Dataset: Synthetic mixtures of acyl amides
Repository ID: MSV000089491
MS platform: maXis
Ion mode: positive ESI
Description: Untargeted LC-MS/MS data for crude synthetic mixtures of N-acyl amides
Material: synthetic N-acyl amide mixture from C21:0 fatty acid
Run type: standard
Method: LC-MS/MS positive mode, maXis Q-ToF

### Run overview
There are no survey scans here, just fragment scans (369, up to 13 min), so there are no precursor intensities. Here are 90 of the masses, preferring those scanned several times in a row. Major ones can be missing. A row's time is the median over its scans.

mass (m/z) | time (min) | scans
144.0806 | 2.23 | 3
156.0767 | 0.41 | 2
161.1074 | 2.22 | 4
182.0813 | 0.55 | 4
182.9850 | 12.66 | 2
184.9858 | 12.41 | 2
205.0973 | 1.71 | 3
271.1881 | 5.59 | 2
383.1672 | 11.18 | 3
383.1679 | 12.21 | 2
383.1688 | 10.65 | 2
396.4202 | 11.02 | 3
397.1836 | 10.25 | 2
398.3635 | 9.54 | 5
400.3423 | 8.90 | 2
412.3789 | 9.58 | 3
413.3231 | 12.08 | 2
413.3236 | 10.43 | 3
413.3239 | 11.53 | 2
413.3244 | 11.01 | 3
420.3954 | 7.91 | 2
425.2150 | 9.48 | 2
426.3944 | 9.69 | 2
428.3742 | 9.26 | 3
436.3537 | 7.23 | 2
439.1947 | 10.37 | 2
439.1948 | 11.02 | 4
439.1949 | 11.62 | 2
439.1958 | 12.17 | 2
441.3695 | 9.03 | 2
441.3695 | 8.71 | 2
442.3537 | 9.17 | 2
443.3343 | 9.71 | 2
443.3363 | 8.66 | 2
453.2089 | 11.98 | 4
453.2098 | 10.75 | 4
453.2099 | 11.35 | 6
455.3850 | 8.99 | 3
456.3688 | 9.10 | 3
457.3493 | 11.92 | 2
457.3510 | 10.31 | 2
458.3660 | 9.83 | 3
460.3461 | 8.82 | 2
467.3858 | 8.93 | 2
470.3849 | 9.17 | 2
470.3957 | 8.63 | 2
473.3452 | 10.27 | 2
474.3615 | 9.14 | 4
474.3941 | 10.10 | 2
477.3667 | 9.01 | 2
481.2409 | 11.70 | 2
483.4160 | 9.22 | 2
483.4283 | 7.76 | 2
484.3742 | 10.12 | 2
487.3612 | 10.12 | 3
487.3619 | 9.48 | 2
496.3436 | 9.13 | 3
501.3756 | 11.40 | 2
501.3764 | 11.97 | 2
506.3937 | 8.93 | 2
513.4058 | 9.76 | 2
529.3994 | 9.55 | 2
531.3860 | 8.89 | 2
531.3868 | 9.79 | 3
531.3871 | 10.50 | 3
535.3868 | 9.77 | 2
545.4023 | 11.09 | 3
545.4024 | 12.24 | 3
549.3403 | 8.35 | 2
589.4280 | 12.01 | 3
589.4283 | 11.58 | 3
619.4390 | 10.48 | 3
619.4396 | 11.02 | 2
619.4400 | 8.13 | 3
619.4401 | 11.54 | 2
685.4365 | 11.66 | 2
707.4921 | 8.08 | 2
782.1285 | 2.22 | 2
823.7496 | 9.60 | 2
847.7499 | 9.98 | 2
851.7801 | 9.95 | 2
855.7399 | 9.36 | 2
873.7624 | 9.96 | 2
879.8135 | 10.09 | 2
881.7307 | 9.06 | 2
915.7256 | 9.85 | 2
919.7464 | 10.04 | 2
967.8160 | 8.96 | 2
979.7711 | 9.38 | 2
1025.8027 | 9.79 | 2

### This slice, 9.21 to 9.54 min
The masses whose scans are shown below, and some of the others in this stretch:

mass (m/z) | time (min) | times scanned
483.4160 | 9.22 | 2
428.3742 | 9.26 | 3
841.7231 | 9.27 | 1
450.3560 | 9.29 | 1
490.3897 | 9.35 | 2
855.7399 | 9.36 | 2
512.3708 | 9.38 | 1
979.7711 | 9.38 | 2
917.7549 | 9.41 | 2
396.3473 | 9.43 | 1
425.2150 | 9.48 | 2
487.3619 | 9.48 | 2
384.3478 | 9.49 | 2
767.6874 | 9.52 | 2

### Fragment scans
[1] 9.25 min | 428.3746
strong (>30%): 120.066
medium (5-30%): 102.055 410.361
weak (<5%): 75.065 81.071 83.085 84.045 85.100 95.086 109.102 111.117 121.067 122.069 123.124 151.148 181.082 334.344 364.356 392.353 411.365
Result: Ion formula C25H50NO4+; adduct and structure open. Class: Carboxylic acids and derivatives.
Fragment ions: 102.055 C4H8NO2+; 120.066 C4H10NO3+; 410.361 C25H48NO3+ (H2O lost)

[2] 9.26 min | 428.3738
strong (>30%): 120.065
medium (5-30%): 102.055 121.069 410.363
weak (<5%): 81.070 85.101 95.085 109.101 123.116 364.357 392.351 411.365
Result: Ion formula C25H50NO4+; adduct and structure open.
Fragment ions: 102.055 C4H8NO2+; 120.065 C4H10NO3+; 410.363 C25H48NO3+ (H2O lost)

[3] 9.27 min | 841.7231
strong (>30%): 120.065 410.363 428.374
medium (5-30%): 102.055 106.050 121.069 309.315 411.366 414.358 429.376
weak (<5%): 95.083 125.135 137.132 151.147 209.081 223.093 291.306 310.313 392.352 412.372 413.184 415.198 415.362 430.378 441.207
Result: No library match. No formula scored well. Small ions: 120.065 C4H10NO3+, 106.050 C3H8NO3+, 102.055 C4H8NO2+.

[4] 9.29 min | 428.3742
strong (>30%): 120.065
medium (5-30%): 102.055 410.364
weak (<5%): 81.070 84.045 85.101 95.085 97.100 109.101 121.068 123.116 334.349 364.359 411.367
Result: Ion formula C25H50NO4+; adduct and structure open.
Fragment ions: 95.085 C7H11+; 102.055 C4H8NO2+; 120.065 C4H10NO3+

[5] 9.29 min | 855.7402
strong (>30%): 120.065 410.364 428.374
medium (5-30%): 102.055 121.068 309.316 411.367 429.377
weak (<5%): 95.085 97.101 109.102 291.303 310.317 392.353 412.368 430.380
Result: Best ion formula, uncertain: C50H99N2O8+. This ion alone may not settle the call.
Fragment ions: 102.055 C4H8NO2+; 120.065 C4H10NO3+; 309.316 C21H41O+; 410.364 C28H46N2+•; 428.374 C25H50NO4+

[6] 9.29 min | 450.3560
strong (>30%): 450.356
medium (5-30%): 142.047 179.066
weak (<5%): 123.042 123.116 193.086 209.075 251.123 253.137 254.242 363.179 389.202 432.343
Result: Best ion formula, uncertain: C25H49NNaO4+.
Fragment ions: 123.116 C9H15+; 142.047 C4H9NNaO3+; 432.343 C25H47NNaO3+ (H2O lost); 450.356 precursor

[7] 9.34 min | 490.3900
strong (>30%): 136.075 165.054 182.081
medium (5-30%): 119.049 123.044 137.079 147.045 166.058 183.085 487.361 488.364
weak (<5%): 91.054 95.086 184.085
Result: [M+H]+ of C30H51NO4; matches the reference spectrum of CCCCCCCCCCCCCCCCCCCCC(=O)NC(Cc1ccc(O)cc1)C(=O)O. Chain isomers are possible.
Fragment ions: 91.054 C7H7+; 95.086 C7H11+; 119.049 C8H7O+; 136.075 C8H10NO+; 147.045 C9H7O2+; 165.054 C9H9O3+; 182.081 C9H12NO3+

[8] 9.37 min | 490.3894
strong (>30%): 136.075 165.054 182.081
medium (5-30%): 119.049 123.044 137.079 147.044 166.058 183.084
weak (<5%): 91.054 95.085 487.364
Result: Level 2: C30H51NO4 | [M+H]+ | CCCCCCCCCCCCCCCCCCCCC(=O)NC(Cc1ccc(O)cc1)C(=O)O The spectrum does not place double bonds or branches.
Fragment ions: 91.054 C7H7+; 95.085 C7H11+; 119.049 C8H7O+; 136.075 C8H10NO+; 147.044 C9H7O2+; 165.054 C9H9O3+; 182.081 C9H12NO3+

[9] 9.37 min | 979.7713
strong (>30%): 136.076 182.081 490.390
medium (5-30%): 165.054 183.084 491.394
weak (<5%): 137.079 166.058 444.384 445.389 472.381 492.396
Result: Comes out with scan 7, and together they fit one molecule, C30H51NO4, as [M+H]+ there and [2M+H]+ here. The ion is then C60H103N2O8+.
Fragment ions: 136.076 C8H10NO+; 165.054 C9H9O3+; 182.081 C9H12NO3+; 490.390 C30H52NO4+

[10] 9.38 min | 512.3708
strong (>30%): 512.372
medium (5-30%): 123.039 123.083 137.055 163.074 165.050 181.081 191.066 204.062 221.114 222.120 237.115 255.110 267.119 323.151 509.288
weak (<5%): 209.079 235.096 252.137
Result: Appears at about the same time as scan 7, and the two masses fit one molecule, C30H51NO4, as [M+H]+ there and [M+Na]+ here. The ion is then C30H51NNaO4+.

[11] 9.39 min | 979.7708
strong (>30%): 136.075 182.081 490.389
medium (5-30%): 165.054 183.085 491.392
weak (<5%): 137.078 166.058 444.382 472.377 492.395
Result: Appears at about the same time as scan 7, and the two masses fit one molecule, C30H51NO4, as [M+H]+ there and [2M+H]+ here. So this ion is probably C60H103N2O8+.
Fragment ions: 136.075 C8H10NO+; 165.054 C9H9O3+; 182.081 C9H12NO3+; 490.389 C30H52NO4+

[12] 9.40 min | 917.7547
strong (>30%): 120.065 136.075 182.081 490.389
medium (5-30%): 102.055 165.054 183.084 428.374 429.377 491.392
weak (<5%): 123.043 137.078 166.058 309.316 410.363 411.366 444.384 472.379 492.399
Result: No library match. No formula scored well. Small ions: 136.075 C8H10NO+, 120.065 C4H10NO3+, 102.055 C4H8NO2+.

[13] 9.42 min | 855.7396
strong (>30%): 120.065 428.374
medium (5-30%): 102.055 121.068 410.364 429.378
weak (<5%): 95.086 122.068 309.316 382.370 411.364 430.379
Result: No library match. No formula scored well. Small ions: 120.065 C4H10NO3+, 102.055 C4H8NO2+.

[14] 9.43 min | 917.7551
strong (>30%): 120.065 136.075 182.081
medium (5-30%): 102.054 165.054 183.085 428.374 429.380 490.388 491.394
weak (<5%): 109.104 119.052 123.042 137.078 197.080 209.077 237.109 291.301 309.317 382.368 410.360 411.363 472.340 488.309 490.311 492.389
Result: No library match. No formula scored well. Small ions: 120.065 C4H10NO3+, 102.054 C4H8NO2+.

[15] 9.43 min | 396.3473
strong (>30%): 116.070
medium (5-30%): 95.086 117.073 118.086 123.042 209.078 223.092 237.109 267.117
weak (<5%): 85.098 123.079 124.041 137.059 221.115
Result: Likely formula C24H45NO3 ([M+H]+, ion C24H46NO3+). This scan alone may not settle the call.
Fragment ions: 95.086 C7H11+; 116.070 C5H10NO2+; 118.086 C5H12NO2+; 123.079 C8H11O+; 137.059 C8H9O2+

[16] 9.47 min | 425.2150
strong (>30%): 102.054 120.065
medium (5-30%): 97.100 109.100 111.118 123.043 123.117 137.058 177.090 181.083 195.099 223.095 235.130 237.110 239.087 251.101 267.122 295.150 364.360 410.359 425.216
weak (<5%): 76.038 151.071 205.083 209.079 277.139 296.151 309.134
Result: Best ion formula, uncertain: C20H34NaO8+. This spectrum alone may not be enough to confirm it. Much of the strong signal is not assigned to this ion.

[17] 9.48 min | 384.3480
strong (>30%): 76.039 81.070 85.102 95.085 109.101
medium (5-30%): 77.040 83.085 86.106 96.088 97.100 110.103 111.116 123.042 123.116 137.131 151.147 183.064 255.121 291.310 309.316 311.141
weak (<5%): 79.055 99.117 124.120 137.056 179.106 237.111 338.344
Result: Level 2: C23H45NO3 | [M+H]+ | CCCCCCCCCCCCCCCCCCCCC(=O)NCC(=O)O Chain isomers are possible.
Fragment ions: 76.039 C2H6NO2+; 81.070 C6H9+; 83.085 C6H11+; 85.102 C6H13+; 95.085 C7H11+; 97.100 C7H13+; 99.117 C7H15+; 109.101 C8H13+; 111.116 C8H15+; 123.116 C9H15+; 151.147 C11H19+; 309.316 C21H41O+ (C2H5NO2 lost)

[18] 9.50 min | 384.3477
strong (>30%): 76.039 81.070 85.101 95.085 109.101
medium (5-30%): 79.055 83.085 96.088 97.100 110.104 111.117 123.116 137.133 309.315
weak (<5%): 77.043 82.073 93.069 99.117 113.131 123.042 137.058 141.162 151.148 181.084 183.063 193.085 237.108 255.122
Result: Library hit: CCCCCCCCCCCCCCCCCCCCC(=O)NCC(=O)O; C23H45NO3; [M+H]+. Chain, branch and double-bond positions are not determined.
Fragment ions: 76.039 C2H6NO2+; 79.055 C6H7+; 81.070 C6H9+; 83.085 C6H11+; 85.101 C6H13+; 95.085 C7H11+; 97.100 C7H13+; 99.117 C7H15+; 109.101 C8H13+; 111.117 C8H15+; 123.116 C9H15+; 151.148 C11H19+; 309.315 C21H41O+ (C2H5NO2 lost)

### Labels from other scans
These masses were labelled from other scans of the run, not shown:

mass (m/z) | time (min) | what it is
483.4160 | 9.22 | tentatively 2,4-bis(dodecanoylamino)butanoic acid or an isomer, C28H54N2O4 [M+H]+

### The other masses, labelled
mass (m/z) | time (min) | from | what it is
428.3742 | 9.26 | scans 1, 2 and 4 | C25H50NO4+
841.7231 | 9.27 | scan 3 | no label
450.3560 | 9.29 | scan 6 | tentatively C25H49NNaO4+
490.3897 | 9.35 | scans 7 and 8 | putatively CCCCCCCCCCCCCCCCCCCCC(=O)NC(Cc1ccc(O)cc1)C(=O)O or an isomer, C30H51NO4 [M+H]+
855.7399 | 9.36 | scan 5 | tentatively C50H99N2O8+
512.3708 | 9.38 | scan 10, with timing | probably [M+Na]+ of the molecule that gives 490.3897 (C30H51NO4)
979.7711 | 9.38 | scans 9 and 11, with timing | probably [2M+H]+ of the molecule that gives 490.3897 (C30H51NO4)
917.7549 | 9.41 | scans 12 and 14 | no label
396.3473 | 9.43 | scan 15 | probably C24H45NO3 [M+H]+
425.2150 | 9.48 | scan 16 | tentatively C20H34NaO8+ (the spectrum may be mixed)
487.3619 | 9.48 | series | likely an ethoxylated polymer, in a series with steps of C2H4O
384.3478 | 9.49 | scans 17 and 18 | putatively CCCCCCCCCCCCCCCCCCCCC(=O)NCC(=O)O or an isomer, C23H45NO3 [M+H]+
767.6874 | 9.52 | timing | probably [2M+H]+ of the molecule that gives 384.3478 (putatively CCCCCCCCCCCCCCCCCCCCC(=O)NCC(=O)O or an isomer)

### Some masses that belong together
- At 9.35 min, 3 masses probably come from one molecule, putatively CCCCCCCCCCCCCCCCCCCCC(=O)NC(Cc1ccc(O)cc1)C(=O)O or an isomer (C30H51NO4): 490.3897 [M+H]+, 512.3708 [M+Na]+ and 979.7711 [2M+H]+.
- At 9.49 min, 2 masses probably come from one molecule, putatively CCCCCCCCCCCCCCCCCCCCC(=O)NCC(=O)O or an isomer (C23H45NO3): 384.3478 [M+H]+ and 767.6874 [2M+H]+.